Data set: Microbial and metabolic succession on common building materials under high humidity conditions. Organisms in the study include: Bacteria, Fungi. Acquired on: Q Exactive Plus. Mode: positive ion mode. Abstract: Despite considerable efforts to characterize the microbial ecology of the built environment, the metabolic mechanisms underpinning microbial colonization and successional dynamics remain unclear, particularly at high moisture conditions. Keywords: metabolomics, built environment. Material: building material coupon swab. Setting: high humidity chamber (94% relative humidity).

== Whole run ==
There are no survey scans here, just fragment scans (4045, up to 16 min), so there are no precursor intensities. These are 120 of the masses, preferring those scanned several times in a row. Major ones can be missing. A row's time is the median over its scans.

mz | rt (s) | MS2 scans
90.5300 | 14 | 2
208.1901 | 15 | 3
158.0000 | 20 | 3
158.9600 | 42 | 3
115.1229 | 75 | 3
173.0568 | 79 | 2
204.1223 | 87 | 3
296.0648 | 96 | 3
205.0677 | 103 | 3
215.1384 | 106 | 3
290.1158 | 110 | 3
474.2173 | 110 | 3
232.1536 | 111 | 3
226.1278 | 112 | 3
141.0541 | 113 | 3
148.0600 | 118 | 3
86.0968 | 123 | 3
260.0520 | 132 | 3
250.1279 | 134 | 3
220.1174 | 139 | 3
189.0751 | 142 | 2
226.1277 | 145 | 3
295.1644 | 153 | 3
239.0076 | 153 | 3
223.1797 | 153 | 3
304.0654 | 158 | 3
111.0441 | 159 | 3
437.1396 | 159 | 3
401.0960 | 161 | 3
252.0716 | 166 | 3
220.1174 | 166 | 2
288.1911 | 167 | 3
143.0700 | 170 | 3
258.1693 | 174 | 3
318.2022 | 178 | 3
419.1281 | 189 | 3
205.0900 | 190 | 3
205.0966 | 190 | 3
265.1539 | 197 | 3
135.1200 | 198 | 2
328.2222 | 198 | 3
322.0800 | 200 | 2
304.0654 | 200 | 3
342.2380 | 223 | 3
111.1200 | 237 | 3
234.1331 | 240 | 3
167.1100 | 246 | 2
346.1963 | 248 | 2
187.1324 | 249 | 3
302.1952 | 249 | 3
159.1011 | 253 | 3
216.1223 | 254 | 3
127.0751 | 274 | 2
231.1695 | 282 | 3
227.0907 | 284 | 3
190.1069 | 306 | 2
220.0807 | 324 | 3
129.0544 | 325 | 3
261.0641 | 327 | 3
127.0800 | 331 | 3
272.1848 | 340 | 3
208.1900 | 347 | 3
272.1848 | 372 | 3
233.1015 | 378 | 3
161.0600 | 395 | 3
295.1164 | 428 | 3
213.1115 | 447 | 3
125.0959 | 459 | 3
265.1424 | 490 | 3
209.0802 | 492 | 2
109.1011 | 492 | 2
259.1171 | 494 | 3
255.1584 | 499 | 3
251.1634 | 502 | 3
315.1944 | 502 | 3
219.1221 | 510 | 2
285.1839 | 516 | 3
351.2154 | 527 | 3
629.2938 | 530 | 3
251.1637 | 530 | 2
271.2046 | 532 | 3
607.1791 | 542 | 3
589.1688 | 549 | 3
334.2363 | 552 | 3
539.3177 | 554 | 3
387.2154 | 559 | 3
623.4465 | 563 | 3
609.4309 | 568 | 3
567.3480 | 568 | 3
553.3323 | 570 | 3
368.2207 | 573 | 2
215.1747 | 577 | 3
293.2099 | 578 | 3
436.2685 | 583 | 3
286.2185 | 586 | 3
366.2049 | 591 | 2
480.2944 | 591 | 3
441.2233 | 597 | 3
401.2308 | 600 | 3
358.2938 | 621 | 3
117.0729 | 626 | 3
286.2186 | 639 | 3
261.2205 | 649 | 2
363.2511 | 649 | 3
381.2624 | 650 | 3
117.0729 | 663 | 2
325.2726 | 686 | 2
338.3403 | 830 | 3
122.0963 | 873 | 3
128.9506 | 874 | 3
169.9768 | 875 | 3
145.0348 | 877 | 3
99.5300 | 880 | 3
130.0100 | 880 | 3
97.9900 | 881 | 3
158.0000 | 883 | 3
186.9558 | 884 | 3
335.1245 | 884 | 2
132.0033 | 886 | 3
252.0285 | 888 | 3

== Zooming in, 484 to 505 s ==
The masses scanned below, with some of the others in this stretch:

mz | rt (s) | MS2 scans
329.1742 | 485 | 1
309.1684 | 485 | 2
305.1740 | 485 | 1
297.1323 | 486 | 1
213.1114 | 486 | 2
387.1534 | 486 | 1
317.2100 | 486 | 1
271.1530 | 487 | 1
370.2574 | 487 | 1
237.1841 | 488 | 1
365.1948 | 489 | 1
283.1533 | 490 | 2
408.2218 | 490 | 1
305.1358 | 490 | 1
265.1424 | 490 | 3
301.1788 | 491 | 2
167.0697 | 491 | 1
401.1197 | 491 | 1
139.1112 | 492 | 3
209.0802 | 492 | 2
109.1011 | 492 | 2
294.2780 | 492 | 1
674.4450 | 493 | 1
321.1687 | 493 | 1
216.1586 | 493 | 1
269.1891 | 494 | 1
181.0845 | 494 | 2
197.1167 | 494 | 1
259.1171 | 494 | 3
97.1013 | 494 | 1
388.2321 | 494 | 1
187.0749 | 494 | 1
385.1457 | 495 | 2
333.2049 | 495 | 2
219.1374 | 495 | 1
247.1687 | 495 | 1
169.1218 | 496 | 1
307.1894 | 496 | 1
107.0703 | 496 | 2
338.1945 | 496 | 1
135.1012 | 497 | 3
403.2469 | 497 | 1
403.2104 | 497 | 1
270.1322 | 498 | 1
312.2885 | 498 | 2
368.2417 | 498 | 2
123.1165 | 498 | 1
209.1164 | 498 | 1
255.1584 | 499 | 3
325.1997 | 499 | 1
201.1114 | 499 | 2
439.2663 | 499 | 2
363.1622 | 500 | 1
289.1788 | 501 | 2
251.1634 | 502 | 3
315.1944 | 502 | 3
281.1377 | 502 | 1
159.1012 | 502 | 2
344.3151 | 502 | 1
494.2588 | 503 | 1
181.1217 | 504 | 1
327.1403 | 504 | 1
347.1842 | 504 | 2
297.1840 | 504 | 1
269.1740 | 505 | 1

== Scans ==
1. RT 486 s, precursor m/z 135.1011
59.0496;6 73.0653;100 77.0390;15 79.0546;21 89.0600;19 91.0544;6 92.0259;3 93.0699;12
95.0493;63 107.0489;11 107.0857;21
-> [M+H]+ of C6H14O3; best candidate, uncertain: 2-(2-Ethoxyethoxy)ethanol, CCOCCOCCO.

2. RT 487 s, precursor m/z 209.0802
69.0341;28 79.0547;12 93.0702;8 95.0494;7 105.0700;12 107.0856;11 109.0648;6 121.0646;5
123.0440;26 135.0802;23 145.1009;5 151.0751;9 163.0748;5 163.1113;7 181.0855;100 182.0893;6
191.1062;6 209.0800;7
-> Ion formula C11H13O4+; adduct and structure open. Estimated probability 1.00.
Annotated peaks:
m/z 209.0800 C11H13O4+ precursor
m/z 181.0855 C10H13O3+ (loss of CO)
m/z 163.0748 C10H11O2+ (loss of CH2O2)
m/z 151.0751 C9H11O2+ (loss of C2H2O2)
m/z 135.0802 C9H11O+ (loss of C2H2O3)
m/z 123.0440 C7H7O2+ (loss of C4H6O2)
m/z 121.0646 C8H9O+ (loss of C3H4O3)
m/z 109.0648 C7H9O+
m/z 107.0856 C8H11+
m/z 105.0700 C8H9+
m/z 95.0494 C6H7O+
m/z 93.0702 C7H9+
m/z 79.0547 C6H7+
m/z 69.0341 C4H5O+

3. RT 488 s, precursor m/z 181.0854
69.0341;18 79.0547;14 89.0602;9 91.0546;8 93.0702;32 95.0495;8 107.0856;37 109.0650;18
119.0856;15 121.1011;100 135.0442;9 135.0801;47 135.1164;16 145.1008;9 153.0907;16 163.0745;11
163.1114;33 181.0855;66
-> Ion formula C10H13O3+; adduct and structure open. Estimated probability 1.00.
Annotated peaks:
m/z 181.0855 C10H13O3+ precursor
m/z 163.0745 C10H11O2+ (loss of H2O)
m/z 153.0907 C9H13O2+ (loss of CO)
m/z 135.0801 C9H11O+ (loss of CH2O2)
m/z 135.0442 C8H7O2+ (loss of C2H6O)
m/z 119.0856 C9H11+ (loss of CH2O3)
m/z 109.0650 C7H9O+ (loss of C3H4O2)
m/z 107.0856 C8H11+ (loss of C2H2O3)
m/z 95.0495 C6H7O+ (loss of C4H6O2)
m/z 93.0702 C7H9+ (loss of C3H4O3)
m/z 91.0546 C7H7+ (loss of C3H6O3)
m/z 89.0602 C4H9O2+ (loss of C6H4O)
m/z 79.0547 C6H7+
m/z 69.0341 C4H5O+

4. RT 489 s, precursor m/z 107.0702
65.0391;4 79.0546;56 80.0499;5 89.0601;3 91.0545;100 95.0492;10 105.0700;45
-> Ion formula C4H11O3+; adduct and structure open. This scan alone may not settle the call. Much of the strong signal is not assigned to this ion.

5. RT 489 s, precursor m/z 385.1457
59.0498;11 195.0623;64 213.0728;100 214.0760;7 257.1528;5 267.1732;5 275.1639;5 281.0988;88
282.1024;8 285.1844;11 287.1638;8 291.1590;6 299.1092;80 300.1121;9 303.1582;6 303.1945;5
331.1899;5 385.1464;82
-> Likely CC(O)CC(=O)OC(C)CC(=O)OC(C)CC(=O)OC(C)CC(=O)O (C16H26O9, [M+Na]+). Estimated probability 0.76.
Possible structures for C16H26O9 [M+Na]+ (probability):
CC(O)CC(=O)OC(C)CC(=O)OC(C)CC(=O)OC(C)CC(=O)O 76%
not listed 24%
Annotated peaks:
m/z 385.1464 C16H26NaO9+ precursor
m/z 299.1092 C12H20NaO7+ (loss of C4H6O2)
m/z 281.0988 C12H18NaO6+
m/z 213.0728 C8H14NaO5+
m/z 195.0623 C8H12NaO4+
m/z 59.0498 C3H7O+

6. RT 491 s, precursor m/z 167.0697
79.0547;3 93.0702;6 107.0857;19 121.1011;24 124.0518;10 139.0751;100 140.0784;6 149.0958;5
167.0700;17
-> Ion formula C9H11O3+; adduct and structure open. Estimated probability 1.00.
Annotated peaks:
m/z 167.0700 C9H11O3+ precursor
m/z 139.0751 C8H11O2+ (loss of CO)
m/z 93.0702 C7H9+ (loss of C2H2O3)

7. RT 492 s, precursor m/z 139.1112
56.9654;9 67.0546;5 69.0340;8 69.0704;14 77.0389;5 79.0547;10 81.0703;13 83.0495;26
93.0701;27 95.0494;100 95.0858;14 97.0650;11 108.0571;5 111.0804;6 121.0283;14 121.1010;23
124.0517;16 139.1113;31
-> Ion formula C9H15O+; adduct and structure open. Estimated probability 1.00.
Annotated peaks:
m/z 139.1113 C9H15O+ precursor
m/z 121.1010 C9H13+ (loss of H2O)
m/z 111.0804 C7H11O+ (loss of C2H4)
m/z 97.0650 C6H9O+ (loss of C3H6)
m/z 95.0858 C7H11+ (loss of C2H4O)
m/z 95.0494 C6H7O+ (loss of C3H8)
m/z 93.0701 C7H9+ (loss of C2H6O)
m/z 83.0495 C5H7O+ (loss of C4H8)
m/z 81.0703 C6H9+ (loss of C3H6O)
m/z 79.0547 C6H7+ (loss of C3H8O)
m/z 77.0389 C6H5+
m/z 69.0704 C5H9+ (loss of C4H6O)
m/z 69.0340 C4H5O+ (loss of C5H10)
m/z 67.0546 C5H7+ (loss of C4H8O)

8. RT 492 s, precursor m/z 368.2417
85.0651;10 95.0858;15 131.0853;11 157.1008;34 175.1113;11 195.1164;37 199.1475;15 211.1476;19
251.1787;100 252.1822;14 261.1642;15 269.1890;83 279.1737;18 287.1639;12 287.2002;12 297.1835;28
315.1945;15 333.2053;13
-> Ion C20H34NO5+, likely [M+NH4]+ of C20H30O5; structure open. Estimated probability 0.98.
Annotated peaks:
m/z 333.2053 C20H29O4+ (loss of H2O + NH3)
m/z 315.1945 C20H27O3+ (loss of 2 H2O + NH3)
m/z 287.2002 C19H27O2+
m/z 287.1639 C18H23O3+
m/z 279.1737 C20H23O+
m/z 269.1890 C19H25O+
m/z 251.1787 C19H23+
m/z 199.1475 C15H19+
m/z 195.1164 C15H15+
m/z 175.1113 C12H15O+
m/z 157.1008 C12H13+
m/z 131.0853 C10H11+
m/z 95.0858 C7H11+
m/z 85.0651 C5H9O+

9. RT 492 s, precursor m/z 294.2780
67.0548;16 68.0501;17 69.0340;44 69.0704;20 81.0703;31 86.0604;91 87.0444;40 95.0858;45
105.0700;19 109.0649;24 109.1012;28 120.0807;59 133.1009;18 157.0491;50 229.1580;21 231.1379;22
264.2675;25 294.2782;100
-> Ion formula C19H36NO+; adduct and structure open. Estimated probability 0.97.
Annotated peaks:
m/z 294.2782 C19H36NO+ precursor
m/z 264.2675 C18H34N+ (loss of CH2O)
m/z 133.1009 C10H13+
m/z 120.0807 C8H10N+
m/z 109.1012 C8H13+
m/z 109.0649 C7H9O+
m/z 105.0700 C8H9+
m/z 95.0858 C7H11+
m/z 86.0604 C4H8NO+
m/z 81.0703 C6H9+
m/z 69.0704 C5H9+
m/z 69.0340 C4H5O+
m/z 68.0501 C4H6N+
m/z 67.0548 C5H7+

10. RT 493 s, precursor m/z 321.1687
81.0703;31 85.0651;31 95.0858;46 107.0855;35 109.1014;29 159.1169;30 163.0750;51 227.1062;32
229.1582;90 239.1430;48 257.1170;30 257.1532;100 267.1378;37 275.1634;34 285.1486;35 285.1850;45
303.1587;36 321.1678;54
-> Ion C18H25O5+, likely [M+H]+ of C18H24O5; structure open. Estimated probability 0.89.
Annotated peaks:
m/z 321.1678 C18H25O5+ precursor
m/z 303.1587 C18H23O4+ (loss of H2O)
m/z 285.1486 C18H21O3+ (loss of 2 H2O)
m/z 275.1634 C17H23O3+ (loss of CH2O2)
m/z 267.1378 C18H19O2+ (loss of 3 H2O)
m/z 257.1532 C17H21O2+ (loss of CH2O2 + H2O)
m/z 257.1170 C16H17O3+
m/z 239.1430 C17H19O+
m/z 229.1582 C16H21O+ (loss of C2H4O4)
m/z 227.1062 C15H15O2+
m/z 163.0750 C10H11O2+
m/z 159.1169 C12H15+
m/z 109.1014 C8H13+
m/z 107.0855 C8H11+
m/z 95.0858 C7H11+
m/z 85.0651 C5H9O+
m/z 81.0703 C6H9+

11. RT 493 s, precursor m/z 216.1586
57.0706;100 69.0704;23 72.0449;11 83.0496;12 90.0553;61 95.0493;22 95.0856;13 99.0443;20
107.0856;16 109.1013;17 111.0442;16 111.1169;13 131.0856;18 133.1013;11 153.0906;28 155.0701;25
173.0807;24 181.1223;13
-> Ion formula C11H22NO3+; adduct and structure open. Estimated probability 0.99.
Annotated peaks:
m/z 181.1223 C11H17O2+ (loss of H2O + NH3)
m/z 153.0906 C9H13O2+
m/z 133.1013 C10H13+
m/z 131.0856 C10H11+
m/z 111.1169 C8H15+
m/z 111.0442 C6H7O2+
m/z 109.1013 C8H13+
m/z 107.0856 C8H11+
m/z 99.0443 C5H7O2+
m/z 95.0856 C7H11+
m/z 95.0493 C6H7O+
m/z 90.0553 C3H8NO2+
m/z 83.0496 C5H7O+
m/z 72.0449 C3H6NO+
m/z 69.0704 C5H9+
m/z 57.0706 C4H9+

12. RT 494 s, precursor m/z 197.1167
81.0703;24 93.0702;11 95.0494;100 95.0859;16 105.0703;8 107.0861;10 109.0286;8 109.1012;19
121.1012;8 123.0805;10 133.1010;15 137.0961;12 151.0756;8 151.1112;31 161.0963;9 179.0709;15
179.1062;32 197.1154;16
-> Ion formula C11H17O3+; adduct and structure open. Estimated probability 0.99.
Annotated peaks:
m/z 197.1154 C11H17O3+ precursor
m/z 179.1062 C11H15O2+ (loss of H2O)
m/z 161.0963 C11H13O+ (loss of 2 H2O)
m/z 151.1112 C10H15O+ (loss of CH2O2)
m/z 151.0756 C9H11O2+ (loss of C2H6O)
m/z 137.0961 C9H13O+ (loss of C2H4O2)
m/z 133.1010 C10H13+ (loss of CH2O2 + H2O)
m/z 123.0805 C8H11O+ (loss of C3H6O2)
m/z 121.1012 C9H13+ (loss of C2H4O3)
m/z 109.1012 C8H13+ (loss of C3H4O3)
m/z 109.0286 C6H5O2+ (loss of C5H12O)
m/z 107.0861 C8H11+ (loss of C3H6O3)
m/z 105.0703 C8H9+ (loss of C3H8O3)
m/z 95.0859 C7H11+
m/z 95.0494 C6H7O+
m/z 93.0702 C7H9+
m/z 81.0703 C6H9+

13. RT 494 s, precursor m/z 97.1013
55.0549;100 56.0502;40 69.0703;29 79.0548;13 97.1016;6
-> Ion formula C7H13+; adduct and structure open. Estimated probability 0.99.
Annotated peaks:
m/z 97.1016 C7H13+ precursor
m/z 69.0703 C5H9+ (loss of C2H4)
m/z 55.0549 C4H7+ (loss of C3H6)

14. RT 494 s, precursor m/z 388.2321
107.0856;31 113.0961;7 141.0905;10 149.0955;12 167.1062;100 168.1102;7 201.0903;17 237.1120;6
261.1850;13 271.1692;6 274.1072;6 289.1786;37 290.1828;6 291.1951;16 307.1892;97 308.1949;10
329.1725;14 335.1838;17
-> Ion C19H34NO7+, likely [M+NH4]+ of C19H30O7; structure open. Estimated probability 0.91.
Annotated peaks:
m/z 335.1838 C19H27O5+ (loss of 2 H2O + NH3)
m/z 307.1892 C18H27O4+
m/z 291.1951 C18H27O3+
m/z 289.1786 C18H25O3+
m/z 271.1692 C18H23O2+
m/z 261.1850 C17H25O2+
m/z 201.0903 C13H13O2+
m/z 167.1062 C10H15O2+
m/z 149.0955 C10H13O+
m/z 141.0905 C8H13O2+
m/z 113.0961 C7H13O+
m/z 107.0856 C8H11+

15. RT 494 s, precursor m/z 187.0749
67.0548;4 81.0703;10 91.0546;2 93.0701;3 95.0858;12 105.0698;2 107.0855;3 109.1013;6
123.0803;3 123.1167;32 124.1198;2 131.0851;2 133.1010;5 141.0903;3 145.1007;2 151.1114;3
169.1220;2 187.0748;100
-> Ion formula C12H11O2+; adduct and structure open.

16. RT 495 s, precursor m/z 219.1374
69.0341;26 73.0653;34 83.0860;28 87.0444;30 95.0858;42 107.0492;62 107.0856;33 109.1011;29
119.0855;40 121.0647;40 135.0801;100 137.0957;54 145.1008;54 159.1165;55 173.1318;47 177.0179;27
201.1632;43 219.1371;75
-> Ion formula C14H19O2+; adduct and structure open. Estimated probability 0.99.
Annotated peaks:
m/z 219.1371 C14H19O2+ precursor
m/z 173.1318 C13H17+ (loss of CH2O2)
m/z 159.1165 C12H15+ (loss of C2H4O2)
m/z 145.1008 C11H13+ (loss of C3H6O2)
m/z 137.0957 C9H13O+ (loss of C5H6O)
m/z 135.0801 C9H11O+ (loss of C5H8O)
m/z 121.0647 C8H9O+ (loss of C6H10O)
m/z 119.0855 C9H11+
m/z 109.1011 C8H13+
m/z 107.0856 C8H11+
m/z 107.0492 C7H7O+
m/z 95.0858 C7H11+
m/z 87.0444 C4H7O2+
m/z 83.0860 C6H11+
m/z 73.0653 C4H9O+
m/z 69.0341 C4H5O+

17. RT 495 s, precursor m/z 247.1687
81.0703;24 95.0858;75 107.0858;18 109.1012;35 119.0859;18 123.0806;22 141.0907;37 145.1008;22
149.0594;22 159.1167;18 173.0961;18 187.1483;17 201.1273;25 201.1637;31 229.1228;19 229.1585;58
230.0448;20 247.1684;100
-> Ion formula C16H23O2+; adduct and structure open. Estimated probability 0.99.
Annotated peaks:
m/z 247.1684 C16H23O2+ precursor
m/z 229.1585 C16H21O+ (loss of H2O)
m/z 201.1637 C15H21+ (loss of CH2O2)
m/z 201.1273 C14H17O+ (loss of C2H6O)
m/z 187.1483 C14H19+ (loss of C2H4O2)
m/z 173.0961 C12H13O+ (loss of C4H10O)
m/z 159.1167 C12H15+ (loss of C4H8O2)
m/z 149.0594 C9H9O2+ (loss of C7H14)
m/z 145.1008 C11H13+
m/z 141.0907 C8H13O2+
m/z 123.0806 C8H11O+
m/z 119.0859 C9H11+
m/z 109.1012 C8H13+
m/z 107.0858 C8H11+
m/z 95.0858 C7H11+
m/z 81.0703 C6H9+

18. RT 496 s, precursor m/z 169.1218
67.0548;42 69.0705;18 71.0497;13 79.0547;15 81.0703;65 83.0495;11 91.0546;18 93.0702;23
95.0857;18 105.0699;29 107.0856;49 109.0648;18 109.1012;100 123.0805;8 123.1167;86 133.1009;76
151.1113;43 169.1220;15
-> Ion formula C10H17O2+; adduct and structure open. Estimated probability 1.00. Class: Lactones.
Annotated peaks:
m/z 169.1220 C10H17O2+ precursor
m/z 151.1113 C10H15O+ (loss of H2O)
m/z 133.1009 C10H13+ (loss of 2 H2O)
m/z 123.1167 C9H15+ (loss of CH2O2)
m/z 123.0805 C8H11O+ (loss of C2H6O)
m/z 109.1012 C8H13+ (loss of C2H4O2)
m/z 109.0648 C7H9O+ (loss of C3H8O)
m/z 107.0856 C8H11+ (loss of C2H6O2)
m/z 105.0699 C8H9+
m/z 95.0857 C7H11+ (loss of C3H6O2)
m/z 93.0702 C7H9+ (loss of C3H8O2)
m/z 91.0546 C7H7+
m/z 83.0495 C5H7O+ (loss of C5H10O)
m/z 81.0703 C6H9+ (loss of C4H8O2)
m/z 79.0547 C6H7+ (loss of C4H10O2)
m/z 71.0497 C4H7O+ (loss of C6H10O)
m/z 69.0705 C5H9+
m/z 67.0548 C5H7+

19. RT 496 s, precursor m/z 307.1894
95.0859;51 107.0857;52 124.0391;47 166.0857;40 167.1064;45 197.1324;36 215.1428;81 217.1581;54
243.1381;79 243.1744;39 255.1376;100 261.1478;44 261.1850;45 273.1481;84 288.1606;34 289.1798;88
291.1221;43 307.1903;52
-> Ion formula C18H27O4+; adduct and structure open. Estimated probability 0.98.
Annotated peaks:
m/z 307.1903 C18H27O4+ precursor
m/z 289.1798 C18H25O3+ (loss of H2O)
m/z 273.1481 C17H21O3+
m/z 261.1850 C17H25O2+ (loss of CH2O2)
m/z 261.1478 C16H21O3+ (loss of C2H6O)
m/z 255.1376 C17H19O2+
m/z 243.1744 C17H23O+ (loss of CH2O2 + H2O)
m/z 243.1381 C16H19O2+
m/z 217.1581 C15H21O+ (loss of C3H6O3)
m/z 215.1428 C15H19O+ (loss of C3H8O3)
m/z 197.1324 C15H17+
m/z 167.1064 C10H15O2+
m/z 107.0857 C8H11+
m/z 95.0859 C7H11+

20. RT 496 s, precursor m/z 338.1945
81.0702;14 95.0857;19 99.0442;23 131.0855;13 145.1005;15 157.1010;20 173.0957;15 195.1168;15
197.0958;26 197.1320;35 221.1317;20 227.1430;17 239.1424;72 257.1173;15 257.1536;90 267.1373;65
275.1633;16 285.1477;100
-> Appears at about the same time as scan 10, and the two masses fit one molecule, C18H24O5, as [M+H]+ there and [M+NH4]+ here. So this ion is probably C18H28NO5+.
Annotated peaks:
m/z 285.1477 C18H21O3+ (loss of 2 H2O + NH3)
m/z 275.1633 C17H23O3+ (loss of CH5NO2)
m/z 267.1373 C18H19O2+
m/z 257.1536 C17H21O2+
m/z 257.1173 C16H17O3+
m/z 239.1424 C17H19O+
m/z 227.1430 C16H19O+
m/z 221.1317 C17H17+
m/z 197.1320 C15H17+
m/z 195.1168 C15H15+
m/z 173.0957 C12H13O+
m/z 157.1010 C12H13+
m/z 145.1005 C11H13+
m/z 131.0855 C10H11+
m/z 99.0442 C5H7O2+
m/z 95.0857 C7H11+
m/z 81.0702 C6H9+

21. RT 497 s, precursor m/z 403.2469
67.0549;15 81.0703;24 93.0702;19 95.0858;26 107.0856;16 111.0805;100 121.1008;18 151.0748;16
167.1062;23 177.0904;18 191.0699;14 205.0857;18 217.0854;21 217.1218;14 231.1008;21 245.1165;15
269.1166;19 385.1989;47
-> Ion formula probably C24H35O5+. Estimated probability 0.55.
Annotated peaks:
m/z 245.1165 C15H17O3+
m/z 231.1008 C14H15O3+
m/z 217.1218 C14H17O2+
m/z 217.0854 C13H13O3+
m/z 205.0857 C12H13O3+
m/z 191.0699 C11H11O3+
m/z 177.0904 C11H13O2+
m/z 167.1062 C10H15O2+
m/z 151.0748 C9H11O2+
m/z 121.1008 C9H13+
m/z 111.0805 C7H11O+
m/z 107.0856 C8H11+
m/z 95.0858 C7H11+
m/z 93.0702 C7H9+
m/z 81.0703 C6H9+
m/z 67.0549 C5H7+

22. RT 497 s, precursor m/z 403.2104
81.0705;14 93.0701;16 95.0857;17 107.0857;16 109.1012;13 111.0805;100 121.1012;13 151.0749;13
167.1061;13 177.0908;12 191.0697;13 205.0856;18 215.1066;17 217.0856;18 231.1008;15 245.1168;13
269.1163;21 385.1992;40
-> Ion formula C23H31O6+; adduct and structure open. Estimated probability 0.98.
Annotated peaks:
m/z 385.1992 C23H29O5+ (loss of H2O)
m/z 269.1163 C17H17O3+
m/z 245.1168 C15H17O3+
m/z 231.1008 C14H15O3+
m/z 217.0856 C13H13O3+
m/z 215.1066 C14H15O2+
m/z 205.0856 C12H13O3+
m/z 191.0697 C11H11O3+
m/z 177.0908 C11H13O2+
m/z 167.1061 C10H15O2+
m/z 151.0749 C9H11O2+
m/z 121.1012 C9H13+
m/z 111.0805 C7H11O+
m/z 109.1012 C8H13+
m/z 107.0857 C8H11+
m/z 95.0857 C7H11+
m/z 93.0701 C7H9+
m/z 81.0705 C6H9+

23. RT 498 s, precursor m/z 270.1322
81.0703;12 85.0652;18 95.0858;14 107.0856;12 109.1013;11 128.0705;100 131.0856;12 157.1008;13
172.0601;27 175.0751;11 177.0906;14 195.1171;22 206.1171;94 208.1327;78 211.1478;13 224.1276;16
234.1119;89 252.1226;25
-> Ion C13H20NO5+, likely [M+H]+ of C13H19NO5; structure open. Estimated probability 0.74.
Annotated peaks:
m/z 252.1226 C13H18NO4+ (loss of H2O)
m/z 234.1119 C13H16NO3+ (loss of 2 H2O)
m/z 224.1276 C12H18NO3+ (loss of CH2O2)
m/z 208.1327 C12H18NO2+ (loss of CH2O3)
m/z 206.1171 C12H16NO2+ (loss of CH2O2 + H2O)
m/z 177.0906 C11H13O2+ (loss of C2H7NO3)
m/z 175.0751 C11H11O2+
m/z 172.0601 C7H10NO4+ (loss of C6H10O)
m/z 157.1008 C12H13+
m/z 131.0856 C10H11+
m/z 128.0705 C6H10NO2+
m/z 109.1013 C8H13+
m/z 107.0856 C8H11+
m/z 95.0858 C7H11+
m/z 85.0652 C5H9O+
m/z 81.0703 C6H9+

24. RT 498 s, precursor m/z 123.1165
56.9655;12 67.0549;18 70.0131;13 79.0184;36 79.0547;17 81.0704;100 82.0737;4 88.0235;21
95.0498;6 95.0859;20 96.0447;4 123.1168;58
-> Ion formula C9H15+; adduct and structure open. Estimated probability 1.00.
Annotated peaks:
m/z 123.1168 C9H15+ precursor
m/z 95.0859 C7H11+ (loss of C2H4)
m/z 81.0704 C6H9+ (loss of C3H6)
m/z 79.0547 C6H7+ (loss of C3H8)
m/z 67.0549 C5H7+ (loss of C4H8)

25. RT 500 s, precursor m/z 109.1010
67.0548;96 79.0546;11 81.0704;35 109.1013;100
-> Ion formula C8H13+; adduct and structure open. Estimated probability 1.00.
Annotated peaks:
m/z 109.1013 C8H13+ precursor
m/z 81.0704 C6H9+ (loss of C2H4)
m/z 79.0546 C6H7+ (loss of C2H6)
m/z 67.0548 C5H7+ (loss of C3H6)

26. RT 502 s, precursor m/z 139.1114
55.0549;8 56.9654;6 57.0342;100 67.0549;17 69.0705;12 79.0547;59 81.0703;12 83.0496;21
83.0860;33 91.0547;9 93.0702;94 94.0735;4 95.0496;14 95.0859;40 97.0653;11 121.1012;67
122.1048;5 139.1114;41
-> Ion formula C9H15O+; adduct and structure open. Estimated probability 1.00.
Annotated peaks:
m/z 139.1114 C9H15O+ precursor
m/z 121.1012 C9H13+ (loss of H2O)
m/z 97.0653 C6H9O+ (loss of C3H6)
m/z 95.0859 C7H11+ (loss of C2H4O)
m/z 95.0496 C6H7O+ (loss of C3H8)
m/z 93.0702 C7H9+ (loss of C2H6O)
m/z 91.0547 C7H7+
m/z 83.0860 C6H11+ (loss of C3H4O)
m/z 83.0496 C5H7O+ (loss of C4H8)
m/z 81.0703 C6H9+ (loss of C3H6O)
m/z 79.0547 C6H7+ (loss of C3H8O)
m/z 69.0705 C5H9+ (loss of C4H6O)
m/z 67.0549 C5H7+ (loss of C4H8O)
m/z 57.0342 C3H5O+ (loss of C6H10)
m/z 55.0549 C4H7+ (loss of C5H8O)

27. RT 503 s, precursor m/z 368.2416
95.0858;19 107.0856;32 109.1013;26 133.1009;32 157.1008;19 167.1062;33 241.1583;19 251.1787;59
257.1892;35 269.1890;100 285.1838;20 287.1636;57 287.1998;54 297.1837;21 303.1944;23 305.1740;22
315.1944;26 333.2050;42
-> Ion formula C20H34NO5+; adduct and structure open. Estimated probability 0.93.
Annotated peaks:
m/z 333.2050 C20H29O4+ (loss of H2O + NH3)
m/z 315.1944 C20H27O3+ (loss of 2 H2O + NH3)
m/z 305.1740 C18H25O4+
m/z 303.1944 C19H27O3+
m/z 297.1837 C20H25O2+
m/z 287.1998 C19H27O2+
m/z 287.1636 C18H23O3+
m/z 285.1838 C19H25O2+
m/z 269.1890 C19H25O+
m/z 257.1892 C18H25O+
m/z 251.1787 C19H23+
m/z 241.1583 C17H21O+
m/z 167.1062 C10H15O2+
m/z 157.1008 C12H13+
m/z 133.1009 C10H13+
m/z 109.1013 C8H13+
m/z 107.0856 C8H11+
m/z 95.0858 C7H11+

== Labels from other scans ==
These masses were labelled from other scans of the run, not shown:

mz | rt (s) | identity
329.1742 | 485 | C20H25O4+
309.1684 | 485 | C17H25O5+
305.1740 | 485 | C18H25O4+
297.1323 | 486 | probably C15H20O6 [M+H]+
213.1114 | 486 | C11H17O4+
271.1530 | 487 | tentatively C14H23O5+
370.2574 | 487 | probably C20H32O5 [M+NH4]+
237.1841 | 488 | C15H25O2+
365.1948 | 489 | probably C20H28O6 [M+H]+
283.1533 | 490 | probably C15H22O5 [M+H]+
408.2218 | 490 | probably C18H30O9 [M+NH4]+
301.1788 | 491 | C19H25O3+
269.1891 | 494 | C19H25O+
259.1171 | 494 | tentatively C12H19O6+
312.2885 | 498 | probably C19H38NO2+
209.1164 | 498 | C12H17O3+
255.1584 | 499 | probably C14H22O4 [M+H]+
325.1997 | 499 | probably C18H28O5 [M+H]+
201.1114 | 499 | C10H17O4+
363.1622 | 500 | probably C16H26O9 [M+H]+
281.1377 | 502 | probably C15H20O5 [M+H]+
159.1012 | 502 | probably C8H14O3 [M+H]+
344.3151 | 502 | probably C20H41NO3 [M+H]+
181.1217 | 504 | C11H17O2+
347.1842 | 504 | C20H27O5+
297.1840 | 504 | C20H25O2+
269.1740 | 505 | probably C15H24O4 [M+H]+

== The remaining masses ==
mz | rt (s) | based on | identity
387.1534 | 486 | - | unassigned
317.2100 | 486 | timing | probably [M+H-2H2O]+ of the molecule that gives 370.2574 (C20H32O5)
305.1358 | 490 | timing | probably [M+Na]+ of the molecule that gives 283.1533 (C15H22O5)
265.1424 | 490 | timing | probably [M+H-H2O]+ of the molecule that gives 283.1533 (C15H22O5)
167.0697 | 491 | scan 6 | C9H11O3+
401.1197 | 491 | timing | probably [M+K]+ of the molecule that gives 385.1457 (C16H26O9)
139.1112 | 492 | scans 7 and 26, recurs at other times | C9H15O+ (perhaps background, or a peak's tail)
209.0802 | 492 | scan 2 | C11H13O4+
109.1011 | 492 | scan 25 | C8H13+
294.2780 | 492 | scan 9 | C19H36NO+
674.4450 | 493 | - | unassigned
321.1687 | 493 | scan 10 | probably C18H24O5 [M+H]+
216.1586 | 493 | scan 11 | C11H22NO3+
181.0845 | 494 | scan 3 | C10H13O3+
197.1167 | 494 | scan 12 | C11H17O3+
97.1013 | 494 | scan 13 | C7H13+
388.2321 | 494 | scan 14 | probably C19H30O7 [M+NH4]+
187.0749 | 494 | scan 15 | probably C12H11O2+
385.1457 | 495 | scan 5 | likely CC(O)CC(=O)OC(C)CC(=O)OC(C)CC(=O)OC(C)CC(=O)O, C16H26O9 [M+Na]+
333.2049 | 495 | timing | probably [M+H-H2O]+ of the molecule that gives 368.2417 (C20H30O5)
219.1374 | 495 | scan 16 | C14H19O2+
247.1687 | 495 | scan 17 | C16H23O2+
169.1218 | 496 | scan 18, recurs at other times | C10H17O2+ (perhaps background, or a peak's tail)
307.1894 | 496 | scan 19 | C18H27O4+
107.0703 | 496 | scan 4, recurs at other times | probably C4H11O3+ (the spectrum may be mixed) (perhaps background, or a peak's tail)
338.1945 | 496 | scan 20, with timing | probably [M+NH4]+ of the molecule that gives 321.1687 (C18H24O5)
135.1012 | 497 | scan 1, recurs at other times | tentatively 2-(2-Ethoxyethoxy)ethanol, C6H14O3 [M+H]+, usually a lab contaminant (perhaps background, or a peak's tail)
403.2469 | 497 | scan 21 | tentatively C24H35O5+
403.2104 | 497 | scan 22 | C23H31O6+
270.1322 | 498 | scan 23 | probably C13H19NO5 [M+H]+
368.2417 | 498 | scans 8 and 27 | probably C20H30O5 [M+NH4]+
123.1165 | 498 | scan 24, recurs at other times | C9H15+ (perhaps background, or a peak's tail)
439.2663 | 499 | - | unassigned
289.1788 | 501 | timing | probably [M+H-2H2O]+ of the molecule that gives 325.1997 (C18H28O5)
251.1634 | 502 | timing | probably [M+H-H2O]+ of the molecule that gives 269.1740 (C15H24O4)
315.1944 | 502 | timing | probably [M+H-2H2O]+ of the molecule that gives 368.2417 (C20H30O5)
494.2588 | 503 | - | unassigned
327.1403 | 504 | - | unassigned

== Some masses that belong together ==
- At 487 s, 2 masses probably come from one molecule, C20H32O5: 370.2574 [M+NH4]+ and 317.2100 [M+H-2H2O]+.
- At 490 s, 3 masses probably come from one molecule, C15H22O5: 283.1533 [M+H]+, 305.1358 [M+Na]+ and 265.1424 [M+H-H2O]+.
- At 493 s, 2 masses probably come from one molecule, C18H24O5: 321.1687 [M+H]+ and 338.1945 [M+NH4]+.
- At 495 s, 2 masses probably come from one molecule, likely CC(O)CC(=O)OC(C)CC(=O)OC(C)CC(=O)OC(C)CC(=O)O (C16H26O9): 385.1457 [M+Na]+ and 401.1197 [M+K]+.
- At 498 s, 3 masses probably come from one molecule, C20H30O5: 368.2417 [M+NH4]+, 333.2049 [M+H-H2O]+ and 315.1944 [M+H-2H2O]+.
- At 499 s, 2 masses probably come from one molecule, C18H28O5: 325.1997 [M+H]+ and 289.1788 [M+H-2H2O]+.
- At 505 s, 2 masses probably come from one molecule, C15H24O4: 269.1740 [M+H]+ and 251.1634 [M+H-H2O]+.